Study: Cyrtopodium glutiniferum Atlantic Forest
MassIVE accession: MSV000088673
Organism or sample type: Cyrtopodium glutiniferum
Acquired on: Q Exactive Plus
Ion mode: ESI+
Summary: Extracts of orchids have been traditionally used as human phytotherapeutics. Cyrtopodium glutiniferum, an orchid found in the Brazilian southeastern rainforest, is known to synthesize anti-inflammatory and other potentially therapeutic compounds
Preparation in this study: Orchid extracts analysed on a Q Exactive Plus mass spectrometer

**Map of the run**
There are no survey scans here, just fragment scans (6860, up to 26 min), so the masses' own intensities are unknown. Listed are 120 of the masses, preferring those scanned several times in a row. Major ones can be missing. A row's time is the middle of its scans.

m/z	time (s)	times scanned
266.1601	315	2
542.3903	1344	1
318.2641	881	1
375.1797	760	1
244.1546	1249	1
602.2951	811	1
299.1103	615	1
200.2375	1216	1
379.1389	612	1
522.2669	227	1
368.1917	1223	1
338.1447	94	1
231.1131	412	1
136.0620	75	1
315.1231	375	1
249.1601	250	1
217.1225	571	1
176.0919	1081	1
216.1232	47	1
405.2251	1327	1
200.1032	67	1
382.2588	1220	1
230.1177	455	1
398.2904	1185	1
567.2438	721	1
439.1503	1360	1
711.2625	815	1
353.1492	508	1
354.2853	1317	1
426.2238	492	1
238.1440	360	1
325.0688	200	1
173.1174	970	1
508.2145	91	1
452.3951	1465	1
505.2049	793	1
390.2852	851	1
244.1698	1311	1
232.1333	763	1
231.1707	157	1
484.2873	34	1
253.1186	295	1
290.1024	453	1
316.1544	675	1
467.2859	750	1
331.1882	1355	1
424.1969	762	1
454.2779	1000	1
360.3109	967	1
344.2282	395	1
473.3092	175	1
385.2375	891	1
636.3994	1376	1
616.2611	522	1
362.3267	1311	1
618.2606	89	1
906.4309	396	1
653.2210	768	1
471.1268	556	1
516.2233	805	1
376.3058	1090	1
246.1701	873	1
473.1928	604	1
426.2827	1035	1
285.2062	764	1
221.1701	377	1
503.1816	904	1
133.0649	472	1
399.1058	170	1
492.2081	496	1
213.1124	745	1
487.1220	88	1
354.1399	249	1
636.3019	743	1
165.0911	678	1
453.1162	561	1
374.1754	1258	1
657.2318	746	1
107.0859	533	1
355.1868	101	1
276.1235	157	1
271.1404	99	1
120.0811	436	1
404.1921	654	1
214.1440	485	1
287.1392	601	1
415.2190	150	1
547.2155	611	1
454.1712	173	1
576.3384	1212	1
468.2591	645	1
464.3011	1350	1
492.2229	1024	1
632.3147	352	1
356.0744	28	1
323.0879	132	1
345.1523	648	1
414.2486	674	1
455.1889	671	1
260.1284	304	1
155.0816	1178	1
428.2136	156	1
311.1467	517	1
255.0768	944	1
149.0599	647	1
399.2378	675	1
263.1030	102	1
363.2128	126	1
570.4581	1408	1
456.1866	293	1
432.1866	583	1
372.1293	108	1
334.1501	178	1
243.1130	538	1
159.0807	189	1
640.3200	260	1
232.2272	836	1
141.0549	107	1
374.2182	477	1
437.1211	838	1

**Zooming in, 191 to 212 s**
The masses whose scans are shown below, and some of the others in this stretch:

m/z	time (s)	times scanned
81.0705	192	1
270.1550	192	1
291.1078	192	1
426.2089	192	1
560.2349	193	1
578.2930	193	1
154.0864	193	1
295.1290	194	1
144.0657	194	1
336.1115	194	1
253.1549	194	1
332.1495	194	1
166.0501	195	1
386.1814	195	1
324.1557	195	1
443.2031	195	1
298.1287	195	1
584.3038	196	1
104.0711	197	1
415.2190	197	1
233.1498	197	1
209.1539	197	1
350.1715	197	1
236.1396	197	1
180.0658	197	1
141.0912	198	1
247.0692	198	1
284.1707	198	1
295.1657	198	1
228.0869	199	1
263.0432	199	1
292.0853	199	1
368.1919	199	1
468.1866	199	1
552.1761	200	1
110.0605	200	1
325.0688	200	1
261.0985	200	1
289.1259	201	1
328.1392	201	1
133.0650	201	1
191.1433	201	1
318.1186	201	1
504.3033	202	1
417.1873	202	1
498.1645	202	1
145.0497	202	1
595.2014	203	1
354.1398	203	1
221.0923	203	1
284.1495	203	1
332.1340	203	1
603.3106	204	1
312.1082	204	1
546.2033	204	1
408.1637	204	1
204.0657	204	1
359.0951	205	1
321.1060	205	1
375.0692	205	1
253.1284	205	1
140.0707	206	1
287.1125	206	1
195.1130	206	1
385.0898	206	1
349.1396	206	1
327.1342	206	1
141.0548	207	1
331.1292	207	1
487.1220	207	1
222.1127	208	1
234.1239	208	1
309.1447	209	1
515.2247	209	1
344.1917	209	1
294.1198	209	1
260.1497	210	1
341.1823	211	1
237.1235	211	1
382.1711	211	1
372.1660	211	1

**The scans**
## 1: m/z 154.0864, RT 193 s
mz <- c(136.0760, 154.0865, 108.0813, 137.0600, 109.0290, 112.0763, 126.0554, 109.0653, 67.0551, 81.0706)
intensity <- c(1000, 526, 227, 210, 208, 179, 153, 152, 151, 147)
Composition C8H12NO2+; not identified further. Confidence 0.99.
Assigned peaks:
67.0551 C5H7+ (loss of C3H5NO2)
81.0706 C6H9+ (loss of C2H3NO2)
108.0813 C7H10N+ (loss of CH2O2)
109.0290 C6H5O2+ (loss of C2H7N)
109.0653 C7H9O+ (loss of CH3NO)
112.0763 C6H10NO+ (loss of C2H2O)
126.0554 C6H8NO2+ (loss of C2H4)
136.0760 C8H10NO+ (loss of H2O)
137.0600 C8H9O2+ (loss of NH3)
154.0865 C8H12NO2+ precursor

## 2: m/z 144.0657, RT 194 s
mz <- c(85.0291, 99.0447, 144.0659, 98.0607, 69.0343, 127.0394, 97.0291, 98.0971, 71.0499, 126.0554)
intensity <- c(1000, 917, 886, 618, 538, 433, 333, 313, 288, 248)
Composition C6H10NO3+; not identified further. Confidence 0.99.
Assigned peaks:
69.0343 C4H5O+ (loss of C2H5NO2)
71.0499 C4H7O+ (loss of C2H3NO2)
85.0291 C4H5O2+ (loss of C2H5NO)
97.0291 C5H5O2+ (loss of CH5NO)
98.0607 C5H8NO+ (loss of CH2O2)
99.0447 C5H7O2+ (loss of CH3NO)
126.0554 C6H8NO2+ (loss of H2O)
127.0394 C6H7O3+ (loss of NH3)
144.0659 C6H10NO3+ precursor

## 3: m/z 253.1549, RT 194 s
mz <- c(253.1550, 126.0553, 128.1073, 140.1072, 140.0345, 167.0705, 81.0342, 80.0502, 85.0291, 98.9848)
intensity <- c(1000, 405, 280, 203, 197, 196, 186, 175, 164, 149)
C13H21N2O3+ fits the precursor's mass; [M+H]+ of C13H20N2O3. Structure not assigned.
Assigned peaks:
80.0502 C5H6N+
81.0342 C5H5O+
85.0291 C4H5O2+
126.0553 C6H8NO2+
128.1073 C7H14NO+
140.0345 C6H6NO3+
140.1072 C8H14NO+
167.0705 C9H11O3+ (loss of C4H10N2)
253.1550 C13H21N2O3+ precursor

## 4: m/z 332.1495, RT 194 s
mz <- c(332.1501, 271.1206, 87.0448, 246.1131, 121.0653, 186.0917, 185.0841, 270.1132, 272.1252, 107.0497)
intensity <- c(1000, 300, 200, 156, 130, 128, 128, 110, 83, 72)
Ion C18H22NO5+; neutral C18H21NO5, RDBE 9; structure open.
Assigned peaks:
87.0448 C4H7O2+
107.0497 C7H7O+
121.0653 C8H9O+
185.0841 C12H11NO+•
186.0917 C12H12NO+
246.1131 C14H16NO3+ (loss of C4H6O2)
270.1132 C16H16NO3+ (loss of C2H6O2)
271.1206 C16H17NO3+•
332.1501 C18H22NO5+ precursor

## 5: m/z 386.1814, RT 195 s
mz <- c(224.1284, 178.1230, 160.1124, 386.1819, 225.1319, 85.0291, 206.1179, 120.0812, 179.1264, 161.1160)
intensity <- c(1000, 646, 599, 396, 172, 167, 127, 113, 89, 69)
Ion C18H28NO8+, likely [M+H]+ of C18H27NO8; structure open. Confidence 1.00. Likely class: Carboxylic acids and derivatives.
Ranked candidates for C18H27NO8 [M+H]+:
CC(CNC(Cc1ccccc1)C(=O)O)OC1OC(CO)C(O)C(O)C1O (in silico): 21%
none of these: 79%
Assigned peaks:
85.0291 C4H5O2+
120.0812 C8H10N+
160.1124 C11H14N+
178.1230 C11H16NO+
206.1179 C12H16NO2+
224.1284 C12H18NO3+
386.1819 C18H28NO8+ precursor

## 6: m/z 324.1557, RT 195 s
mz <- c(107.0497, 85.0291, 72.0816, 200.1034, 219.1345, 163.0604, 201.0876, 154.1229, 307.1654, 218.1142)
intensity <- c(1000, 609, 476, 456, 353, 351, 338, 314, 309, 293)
Ion C15H22N3O5+, likely [M+H]+ of C15H21N3O5; structure open. Confidence 0.83.
Assigned peaks:
72.0816 C4H10N+
85.0291 C4H5O2+
107.0497 C7H7O+
154.1229 C9H16NO+
163.0604 C6H11O5+
200.1034 C8H14N3O3+
201.0876 C8H13N2O4+
218.1142 C8H16N3O4+
219.1345 C9H19N2O4+

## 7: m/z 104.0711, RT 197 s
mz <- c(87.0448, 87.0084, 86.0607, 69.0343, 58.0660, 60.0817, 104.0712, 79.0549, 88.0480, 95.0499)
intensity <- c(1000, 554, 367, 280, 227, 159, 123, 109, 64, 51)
Ion C4H10NO2+, likely [M+H]+ of C4H9NO2; structure open. Confidence 0.91.
Ranked candidates for C4H9NO2 [M+H]+:
gamma-Aminobutyric acid, NCCCC(=O)O: 35%
none of these: 65%
Assigned peaks:
58.0660 C3H8N+ (loss of CH2O2)
60.0817 C3H10N+ (loss of CO2)
69.0343 C4H5O+ (loss of H2O + NH3)
86.0607 C4H8NO+ (loss of H2O)
87.0448 C4H7O2+ (loss of NH3)
104.0712 C4H10NO2+ precursor

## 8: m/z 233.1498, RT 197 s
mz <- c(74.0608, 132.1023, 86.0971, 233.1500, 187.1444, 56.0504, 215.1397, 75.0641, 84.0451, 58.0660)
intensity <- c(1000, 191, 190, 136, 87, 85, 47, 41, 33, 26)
Composition C10H21N2O4+; not identified further. Confidence 1.00. Likely class: Carboxylic acids and derivatives.
Assigned peaks:
56.0504 C3H6N+
74.0608 C3H8NO+
86.0971 C5H12N+
132.1023 C6H14NO2+
187.1444 C9H19N2O2+ (loss of CH2O2)
215.1397 C10H19N2O3+ (loss of H2O)
233.1500 C10H21N2O4+ precursor

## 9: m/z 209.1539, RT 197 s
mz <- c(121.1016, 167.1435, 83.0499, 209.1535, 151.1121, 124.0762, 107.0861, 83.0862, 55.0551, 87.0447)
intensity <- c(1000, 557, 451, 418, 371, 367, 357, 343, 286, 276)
Composition C13H21O2+; not identified further. Confidence 1.00.
Assigned peaks:
55.0551 C4H7+
83.0499 C5H7O+
83.0862 C6H11+
87.0447 C4H7O2+
107.0861 C8H11+
121.1016 C9H13+ (loss of C4H8O2)
151.1121 C10H15O+ (loss of C3H6O)
167.1435 C11H19O+ (loss of C2H2O)
209.1535 C13H21O2+ precursor

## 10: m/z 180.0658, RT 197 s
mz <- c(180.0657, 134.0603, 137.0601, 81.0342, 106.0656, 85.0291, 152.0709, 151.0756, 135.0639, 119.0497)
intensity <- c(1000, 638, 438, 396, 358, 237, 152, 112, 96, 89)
Composition C9H10NO3+; not identified further. Confidence 0.99.
Assigned peaks:
81.0342 C5H5O+ (loss of C4H5NO2)
85.0291 C4H5O2+ (loss of C5H5NO)
106.0656 C7H8N+ (loss of C2H2O3)
119.0497 C8H7O+ (loss of CH3NO2)
134.0603 C8H8NO+ (loss of CH2O2)
137.0601 C8H9O2+ (loss of HNCO)
152.0709 C8H10NO2+ (loss of CO)
180.0657 C9H10NO3+ precursor

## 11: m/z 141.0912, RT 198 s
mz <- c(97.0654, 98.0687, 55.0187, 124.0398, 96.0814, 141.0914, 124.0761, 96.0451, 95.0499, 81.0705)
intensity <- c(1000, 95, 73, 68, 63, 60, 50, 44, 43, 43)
Composition C8H13O2+; not identified further. Confidence 0.99.
Assigned peaks:
55.0187 C3H3O+ (loss of C5H10O)
81.0705 C6H9+ (loss of C2H4O2)
95.0499 C6H7O+ (loss of C2H6O)
97.0654 C6H9O+ (loss of C2H4O)
141.0914 C8H13O2+ precursor

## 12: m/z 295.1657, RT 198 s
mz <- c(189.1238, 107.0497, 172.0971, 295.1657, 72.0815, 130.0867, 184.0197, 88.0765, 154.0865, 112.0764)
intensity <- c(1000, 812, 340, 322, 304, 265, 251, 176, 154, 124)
Ion C15H23N2O4+, likely [M+H]+ of C15H22N2O4; structure open. Confidence 0.96.
Ranked candidates for C15H22N2O4 [M+H]+:
CN(C)C1C2OCC(O2)C(NCc2ccccc2O)C1O (in silico): 12%
none of these: 88%
Assigned peaks:
72.0815 C4H10N+
88.0765 C4H10NO+
107.0497 C7H7O+
112.0764 C6H10NO+
130.0867 C6H12NO2+
154.0865 C8H12NO2+
172.0971 C8H14NO3+
189.1238 C8H17N2O3+
295.1657 C15H23N2O4+ precursor

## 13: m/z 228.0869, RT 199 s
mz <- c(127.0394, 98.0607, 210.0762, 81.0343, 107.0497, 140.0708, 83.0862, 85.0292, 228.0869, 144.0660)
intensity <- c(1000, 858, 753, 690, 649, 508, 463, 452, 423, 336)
Composition C10H14NO5+; not identified further. Confidence 0.99.
Assigned peaks:
81.0343 C5H5O+
83.0862 C6H11+
85.0292 C4H5O2+
98.0607 C5H8NO+
107.0497 C7H7O+
127.0394 C6H7O3+
140.0708 C7H10NO2+ (loss of C3H4O3)
144.0660 C6H10NO3+ (loss of C4H4O2)
210.0762 C10H12NO4+ (loss of H2O)
228.0869 C10H14NO5+ precursor

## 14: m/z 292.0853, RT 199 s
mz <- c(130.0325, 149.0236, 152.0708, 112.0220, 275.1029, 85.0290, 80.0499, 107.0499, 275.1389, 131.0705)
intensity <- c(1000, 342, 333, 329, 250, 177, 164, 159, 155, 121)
Ion C11H18NO6S+, likely [M+H]+ of C11H17NO6S; structure open. Confidence 0.95.
Ranked candidates for C11H17NO6S [M+H]+:
Cc1nc(COC2OC(CO)C(O)C(O)C2O)cs1 (in silico): 14%
none of these: 86%
Assigned peaks:
80.0499 C5H6N+
85.0290 C4H5O2+
107.0499 C7H7O+
112.0220 C5H6NS+
130.0325 C5H8NOS+
131.0705 C6H11O3+
149.0236 C8H5O3+
152.0708 C8H10NO2+

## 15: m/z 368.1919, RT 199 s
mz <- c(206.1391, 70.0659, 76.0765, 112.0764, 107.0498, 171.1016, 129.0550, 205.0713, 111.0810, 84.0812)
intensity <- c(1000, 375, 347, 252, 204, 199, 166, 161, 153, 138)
Ion C15H30NO9+, likely [M+H]+ of C15H29NO9; structure open. Confidence 0.96.
Assigned peaks:
70.0659 C4H8N+
76.0765 C3H10NO+
84.0812 C5H10N+
107.0498 C7H7O+
111.0810 C7H11O+
112.0764 C6H10NO+
129.0550 C6H9O3+
171.1016 C9H15O3+
205.0713 C8H13O6+
206.1391 C9H20NO4+

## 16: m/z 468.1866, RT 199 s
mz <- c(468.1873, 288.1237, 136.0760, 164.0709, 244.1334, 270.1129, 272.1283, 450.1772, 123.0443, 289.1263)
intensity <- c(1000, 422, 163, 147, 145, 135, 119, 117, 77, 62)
Ion C22H30NO10+, likely [M+H]+ of C22H29NO10; structure open. Confidence 0.91.
Assigned peaks:
123.0443 C7H7O2+
136.0760 C8H10NO+
164.0709 C9H10NO2+
244.1334 C15H18NO2+
270.1129 C16H16NO3+
288.1237 C16H18NO4+
450.1772 C22H28NO9+ (loss of H2O)
468.1873 C22H30NO10+ precursor

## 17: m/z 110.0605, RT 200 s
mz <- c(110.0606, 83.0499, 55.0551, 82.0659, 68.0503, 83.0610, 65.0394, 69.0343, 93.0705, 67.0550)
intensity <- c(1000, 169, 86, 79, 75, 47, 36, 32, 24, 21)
Composition C6H8NO+; not identified further. Confidence 0.95.
Assigned peaks:
55.0551 C4H7+ (loss of C2HNO)
65.0394 C5H5+ (loss of CH3NO)
67.0550 C5H7+ (loss of HNCO)
68.0503 C4H6N+ (loss of C2H2O)
69.0343 C4H5O+ (loss of C2H3N)
82.0659 C5H8N+ (loss of CO)
83.0499 C5H7O+ (loss of HCN)
110.0606 C6H8NO+ precursor

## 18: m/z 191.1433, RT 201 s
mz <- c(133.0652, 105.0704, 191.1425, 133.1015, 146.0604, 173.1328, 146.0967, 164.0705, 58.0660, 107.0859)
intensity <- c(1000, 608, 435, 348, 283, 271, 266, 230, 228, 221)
Formula only (level 4): ion C13H19O+; adduct uncertain.
Assigned peaks:
105.0704 C8H9+ (loss of C5H10O)
107.0859 C8H11+ (loss of C5H8O)
133.0652 C9H9O+ (loss of C4H10)
133.1015 C10H13+ (loss of C3H6O)
173.1328 C13H17+ (loss of H2O)
191.1425 C13H19O+ precursor

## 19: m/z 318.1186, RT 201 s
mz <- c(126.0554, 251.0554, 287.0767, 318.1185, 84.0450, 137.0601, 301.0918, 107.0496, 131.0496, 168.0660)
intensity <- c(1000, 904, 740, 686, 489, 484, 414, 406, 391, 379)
Composition C13H20NO8+; not identified further. Confidence 0.97.
Assigned peaks:
84.0450 C4H6NO+
107.0496 C7H7O+
126.0554 C6H8NO2+
131.0496 C9H7O+
137.0601 C8H9O2+
168.0660 C8H10NO3+
251.0554 C12H11O6+
287.0767 C12H15O8+ (loss of CH5N)
318.1185 C13H20NO8+ precursor

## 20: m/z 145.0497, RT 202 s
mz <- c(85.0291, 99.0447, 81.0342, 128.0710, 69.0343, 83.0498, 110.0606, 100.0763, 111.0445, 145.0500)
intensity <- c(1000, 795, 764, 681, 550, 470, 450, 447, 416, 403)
Composition C6H9O4+; not identified further. Confidence 1.00.
Assigned peaks:
69.0343 C4H5O+ (loss of C2H4O3)
81.0342 C5H5O+ (loss of CH2O2 + H2O)
83.0498 C5H7O+ (loss of CH2O3)
85.0291 C4H5O2+ (loss of C2H4O2)
99.0447 C5H7O2+ (loss of CH2O2)
145.0500 C6H9O4+ precursor

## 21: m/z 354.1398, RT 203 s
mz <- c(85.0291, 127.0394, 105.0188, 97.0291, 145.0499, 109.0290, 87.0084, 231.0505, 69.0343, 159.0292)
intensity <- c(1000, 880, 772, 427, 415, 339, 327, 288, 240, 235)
Ion C13H24NO10+, likely [M+NH4]+ of C13H20O10; structure open. Confidence 0.98.
Assigned peaks:
69.0343 C4H5O+
85.0291 C4H5O2+
87.0084 C3H3O3+
97.0291 C5H5O2+
105.0188 C3H5O4+
109.0290 C6H5O2+
127.0394 C6H7O3+
145.0499 C6H9O4+
159.0292 C6H7O5+

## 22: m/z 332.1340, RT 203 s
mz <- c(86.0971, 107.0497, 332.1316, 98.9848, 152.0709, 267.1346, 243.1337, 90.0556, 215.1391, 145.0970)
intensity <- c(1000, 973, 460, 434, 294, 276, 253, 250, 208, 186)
Ion formula probably C14H22NO8+. Confidence 0.65.
Assigned peaks:
86.0971 C5H12N+
90.0556 C3H8NO2+
107.0497 C7H7O+
152.0709 C8H10NO2+
332.1316 C14H22NO8+ precursor

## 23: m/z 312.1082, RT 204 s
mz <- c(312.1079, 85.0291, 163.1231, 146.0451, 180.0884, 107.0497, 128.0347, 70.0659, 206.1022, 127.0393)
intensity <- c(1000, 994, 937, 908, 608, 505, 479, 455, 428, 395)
Composition C14H18NO7+; not identified further. Confidence 0.99.
Assigned peaks:
70.0659 C4H8N+
85.0291 C4H5O2+
107.0497 C7H7O+
127.0393 C6H7O3+
128.0347 C5H6NO3+
146.0451 C5H8NO4+
180.0884 C6H14NO5+
312.1079 C14H18NO7+ precursor

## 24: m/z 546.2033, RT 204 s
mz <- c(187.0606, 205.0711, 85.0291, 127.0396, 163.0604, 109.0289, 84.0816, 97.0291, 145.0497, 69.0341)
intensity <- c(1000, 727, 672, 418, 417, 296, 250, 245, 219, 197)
Composition C20H36NO16+; not identified further. Confidence 0.99.
Assigned peaks:
69.0341 C4H5O+
85.0291 C4H5O2+
97.0291 C5H5O2+
109.0289 C6H5O2+
127.0396 C6H7O3+
145.0497 C6H9O4+
163.0604 C6H11O5+
187.0606 C8H11O5+
205.0711 C8H13O6+

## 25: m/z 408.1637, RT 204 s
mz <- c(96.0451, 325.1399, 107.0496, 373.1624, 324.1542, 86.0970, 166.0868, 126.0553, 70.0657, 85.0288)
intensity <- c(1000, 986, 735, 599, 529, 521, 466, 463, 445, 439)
Ion formula probably C18H27NNaO8+. This ion alone may not settle the call. Confidence 0.71.
Assigned peaks:
70.0657 C4H8N+
85.0288 C4H5O2+
86.0970 C5H12N+
96.0451 C5H6NO+
107.0496 C7H7O+
126.0553 C6H8NO2+
166.0868 C9H12NO2+

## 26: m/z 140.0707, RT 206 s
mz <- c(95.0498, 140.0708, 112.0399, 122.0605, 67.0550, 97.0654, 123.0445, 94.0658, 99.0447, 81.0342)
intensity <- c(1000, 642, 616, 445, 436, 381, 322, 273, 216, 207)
Composition C7H10NO2+; not identified further. Confidence 1.00.
Assigned peaks:
67.0550 C5H7+ (loss of C2H3NO2)
81.0342 C5H5O+ (loss of C2H5NO)
94.0658 C6H8N+ (loss of CH2O2)
95.0498 C6H7O+ (loss of CH3NO)
97.0654 C6H9O+ (loss of HNCO)
99.0447 C5H7O2+ (loss of C2H3N)
112.0399 C5H6NO2+ (loss of C2H4)
122.0605 C7H8NO+ (loss of H2O)
123.0445 C7H7O2+ (loss of NH3)
140.0708 C7H10NO2+ precursor

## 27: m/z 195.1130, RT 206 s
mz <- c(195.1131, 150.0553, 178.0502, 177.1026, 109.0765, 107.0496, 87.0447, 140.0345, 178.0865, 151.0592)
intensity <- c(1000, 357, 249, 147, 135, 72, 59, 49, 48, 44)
Ion C10H15N2O2+, likely [M+H]+ of C10H14N2O2; structure open. Confidence 0.92. Likely class: Carboxylic acids and derivatives.
Assigned peaks:
87.0447 C4H7O2+
107.0496 C7H7O+ (loss of C3H8N2O)
109.0765 C6H9N2+ (loss of C4H6O2)
150.0553 C8H8NO2+ (loss of C2H7N)
177.1026 C10H13N2O+ (loss of H2O)
178.0865 C10H12NO2+ (loss of NH3)
195.1131 C10H15N2O2+ precursor

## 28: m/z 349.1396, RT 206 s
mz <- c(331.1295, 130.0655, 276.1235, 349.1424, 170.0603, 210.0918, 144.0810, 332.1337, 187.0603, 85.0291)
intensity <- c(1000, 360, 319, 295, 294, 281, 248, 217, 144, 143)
Ion C17H21N2O6+, likely [M+H]+ of C17H20N2O6; structure open. Confidence 0.92.
Ranked candidates for C17H20N2O6 [M+H]+:
O=CC(O)C(O)CC(O)C1NC(C(=O)O)Cc2c1[nH]c1ccccc21 (in silico): 12%
none of these: 88%
Assigned peaks:
85.0291 C4H5O2+
130.0655 C9H8N+
144.0810 C10H10N+
170.0603 C11H8NO+
187.0603 C8H11O5+
210.0918 C14H12NO+
276.1235 C15H18NO4+ (loss of C2H3NO2)
331.1295 C17H19N2O5+ (loss of H2O)
349.1424 C17H21N2O6+ precursor

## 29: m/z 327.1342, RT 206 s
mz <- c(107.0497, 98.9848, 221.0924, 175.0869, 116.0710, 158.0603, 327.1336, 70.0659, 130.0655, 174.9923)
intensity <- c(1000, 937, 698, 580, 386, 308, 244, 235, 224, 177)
Ion C18H19N2O4+, likely [M+H]+ of C18H18N2O4; structure open. Confidence 0.94.
Assigned peaks:
70.0659 C4H8N+
107.0497 C7H7O+
116.0710 C5H10NO2+
130.0655 C9H8N+
158.0603 C10H8NO+
175.0869 C10H11N2O+
221.0924 C11H13N2O3+
327.1336 C18H19N2O4+ precursor

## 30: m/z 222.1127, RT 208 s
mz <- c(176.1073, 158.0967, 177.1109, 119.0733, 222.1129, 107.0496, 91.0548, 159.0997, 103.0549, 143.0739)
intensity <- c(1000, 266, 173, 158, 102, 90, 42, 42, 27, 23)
Composition C12H16NO3+; not identified further. Confidence 1.00.
Assigned peaks:
91.0548 C7H7+
107.0496 C7H7O+
119.0733 C8H9N+•
158.0967 C11H12N+ (loss of CH2O2 + H2O)
176.1073 C11H14NO+ (loss of CH2O2)
222.1129 C12H16NO3+ precursor

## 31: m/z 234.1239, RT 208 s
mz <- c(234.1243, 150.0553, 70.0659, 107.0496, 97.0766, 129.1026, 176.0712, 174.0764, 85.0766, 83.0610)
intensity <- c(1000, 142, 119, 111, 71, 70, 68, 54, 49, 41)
Composition C12H16N3O2+; not identified further. Confidence 0.94.
Assigned peaks:
70.0659 C4H8N+
83.0610 C4H7N2+
85.0766 C4H9N2+
97.0766 C5H9N2+
107.0496 C7H7O+
129.1026 C6H13N2O+
150.0553 C8H8NO2+ (loss of C4H8N2)
176.0712 C10H10NO2+ (loss of C2H6N2)
234.1243 C12H16N3O2+ precursor

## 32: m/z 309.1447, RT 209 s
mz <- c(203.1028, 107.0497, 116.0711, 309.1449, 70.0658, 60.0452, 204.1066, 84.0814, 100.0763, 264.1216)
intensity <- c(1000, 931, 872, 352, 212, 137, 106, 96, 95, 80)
Ion C15H21N2O5+, likely [M+H]+ of C15H20N2O5; structure open. Confidence 0.99. Likely class: Carboxylic acids and derivatives.
Ranked candidates for C15H20N2O5 [M+H]+:
O=C(O)C1CCCN1C(=O)C(CO)NCc1ccccc1O (in silico): 11%
none of these: 89%
Assigned peaks:
60.0452 C2H6NO+
70.0658 C4H8N+
84.0814 C5H10N+
100.0763 C5H10NO+
107.0497 C7H7O+
116.0711 C5H10NO2+
203.1028 C8H15N2O4+
309.1449 C15H21N2O5+ precursor

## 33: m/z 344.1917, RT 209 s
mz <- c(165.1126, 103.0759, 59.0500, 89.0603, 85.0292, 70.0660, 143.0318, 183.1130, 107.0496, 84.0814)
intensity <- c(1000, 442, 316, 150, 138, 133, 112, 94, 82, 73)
Ion C13H30NO9+, likely [M+NH4]+ of C13H26O9; structure open. Confidence 0.97. Likely class: Organooxygen compounds.
Ranked candidates for C13H26O9 [M+NH4]+:
COCCOCCOCCOC1OC(CO)C(O)C(O)C1O (in silico): 16%
none of these: 84%
Assigned peaks:
59.0500 C3H7O+
85.0292 C4H5O2+
89.0603 C4H9O2+
103.0759 C5H11O2+
107.0496 C7H7O+
165.1126 C7H17O4+

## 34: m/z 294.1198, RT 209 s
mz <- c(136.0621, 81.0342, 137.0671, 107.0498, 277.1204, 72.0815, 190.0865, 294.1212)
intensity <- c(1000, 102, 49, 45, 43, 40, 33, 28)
Best formula C12H15N5O4 as [M+H]+; not identified further.
Assigned peaks:
81.0342 C5H5O+
107.0498 C7H7O+
136.0621 C5H6N5+
294.1212 C12H16N5O4+ precursor

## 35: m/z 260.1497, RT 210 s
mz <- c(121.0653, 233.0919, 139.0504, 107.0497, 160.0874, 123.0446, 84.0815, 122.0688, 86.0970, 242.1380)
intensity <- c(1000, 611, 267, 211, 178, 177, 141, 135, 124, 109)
Composition C12H22NO5+; not identified further. Confidence 0.91.
Assigned peaks:
84.0815 C5H10N+
86.0970 C5H12N+
107.0497 C7H7O+
121.0653 C8H9O+
123.0446 C7H7O2+

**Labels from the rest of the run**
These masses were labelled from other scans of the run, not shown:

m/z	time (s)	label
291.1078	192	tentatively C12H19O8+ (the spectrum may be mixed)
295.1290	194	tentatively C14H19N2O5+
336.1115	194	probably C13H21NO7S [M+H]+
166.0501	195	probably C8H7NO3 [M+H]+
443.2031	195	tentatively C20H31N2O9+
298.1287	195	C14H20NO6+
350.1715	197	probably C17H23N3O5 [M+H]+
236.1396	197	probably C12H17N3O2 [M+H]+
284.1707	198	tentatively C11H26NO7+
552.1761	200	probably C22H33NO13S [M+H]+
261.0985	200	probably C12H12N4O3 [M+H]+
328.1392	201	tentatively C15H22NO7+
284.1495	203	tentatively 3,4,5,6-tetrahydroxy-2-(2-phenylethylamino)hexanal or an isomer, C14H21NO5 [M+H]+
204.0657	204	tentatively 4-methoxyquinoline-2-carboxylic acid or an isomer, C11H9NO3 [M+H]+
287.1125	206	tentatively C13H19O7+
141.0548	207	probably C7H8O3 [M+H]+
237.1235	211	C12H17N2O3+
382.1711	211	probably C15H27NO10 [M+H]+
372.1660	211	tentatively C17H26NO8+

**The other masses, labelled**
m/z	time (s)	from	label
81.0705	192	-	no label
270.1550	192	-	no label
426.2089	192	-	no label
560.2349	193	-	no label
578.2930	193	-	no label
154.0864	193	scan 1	C8H12NO2+
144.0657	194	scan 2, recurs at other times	C6H10NO3+ (perhaps background, or a peak's tail)
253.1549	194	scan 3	probably C13H20N2O3 [M+H]+
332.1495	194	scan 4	C18H22NO5+
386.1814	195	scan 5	probably C18H27NO8 [M+H]+
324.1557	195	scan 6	probably C15H21N3O5 [M+H]+
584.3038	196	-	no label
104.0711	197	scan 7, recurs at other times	probably C4H9NO2 [M+H]+ (perhaps background, or a peak's tail)
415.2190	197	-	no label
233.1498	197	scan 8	C10H21N2O4+
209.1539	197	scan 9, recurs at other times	C13H21O2+ (perhaps background, or a peak's tail)
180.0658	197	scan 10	C9H10NO3+
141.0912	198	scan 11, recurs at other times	C8H13O2+ (perhaps background, or a peak's tail)
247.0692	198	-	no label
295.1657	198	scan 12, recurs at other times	probably C15H22N2O4 [M+H]+ (perhaps background, or a peak's tail)
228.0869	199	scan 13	C10H14NO5+
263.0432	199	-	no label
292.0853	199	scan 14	probably C11H17NO6S [M+H]+
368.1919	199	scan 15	probably C15H29NO9 [M+H]+
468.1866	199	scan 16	probably C22H29NO10 [M+H]+
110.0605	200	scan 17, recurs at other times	C6H8NO+ (perhaps background, or a peak's tail)
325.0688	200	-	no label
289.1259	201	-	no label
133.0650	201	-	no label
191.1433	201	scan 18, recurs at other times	C13H19O+ (perhaps background, or a peak's tail)
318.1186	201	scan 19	C13H20NO8+
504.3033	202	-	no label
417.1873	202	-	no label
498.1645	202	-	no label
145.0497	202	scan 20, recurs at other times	C6H9O4+ (perhaps background, or a peak's tail)
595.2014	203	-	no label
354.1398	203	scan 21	probably C13H20O10 [M+NH4]+
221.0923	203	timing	probably [M+NH4]+ of the molecule that gives 204.0657 (tentatively 4-methoxyquinoline-2-carboxylic acid or an isomer)
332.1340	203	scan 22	tentatively C14H22NO8+
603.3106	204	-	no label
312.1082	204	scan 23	C14H18NO7+
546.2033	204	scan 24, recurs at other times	C20H36NO16+ (perhaps background, or a peak's tail)
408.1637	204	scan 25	tentatively C18H27NNaO8+
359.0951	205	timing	probably [M+Na]+ of the molecule that gives 354.1398 (C13H20O10)
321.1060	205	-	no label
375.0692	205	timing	probably [M+K]+ of the molecule that gives 354.1398 (C13H20O10)
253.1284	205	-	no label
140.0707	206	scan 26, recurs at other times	C7H10NO2+ (perhaps background, or a peak's tail)
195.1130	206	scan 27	probably C10H14N2O2 [M+H]+
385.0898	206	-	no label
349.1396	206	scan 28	probably C17H20N2O6 [M+H]+
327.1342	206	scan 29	probably C18H18N2O4 [M+H]+
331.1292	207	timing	probably [M+H-H2O]+ of the molecule that gives 349.1396 (C17H20N2O6)
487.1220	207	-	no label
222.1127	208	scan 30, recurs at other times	C12H16NO3+ (perhaps background, or a peak's tail)
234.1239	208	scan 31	C12H16N3O2+
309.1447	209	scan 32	probably C15H20N2O5 [M+H]+
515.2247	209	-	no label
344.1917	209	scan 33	probably C13H26O9 [M+NH4]+
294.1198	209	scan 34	probably C12H15N5O4 [M+H]+
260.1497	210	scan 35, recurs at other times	C12H22NO5+ (perhaps background, or a peak's tail)
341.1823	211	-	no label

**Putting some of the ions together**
- At 203 s, 3 masses probably come from one molecule, C13H20O10: 354.1398 [M+NH4]+, 359.0951 [M+Na]+ and 375.0692 [M+K]+.
- At 204 s, 2 masses probably come from one molecule, tentatively 4-methoxyquinoline-2-carboxylic acid or an isomer (C11H9NO3): 204.0657 [M+H]+ and 221.0923 [M+NH4]+.
- At 206 s, 2 masses probably come from one molecule, C17H20N2O6: 349.1396 [M+H]+ and 331.1292 [M+H-H2O]+.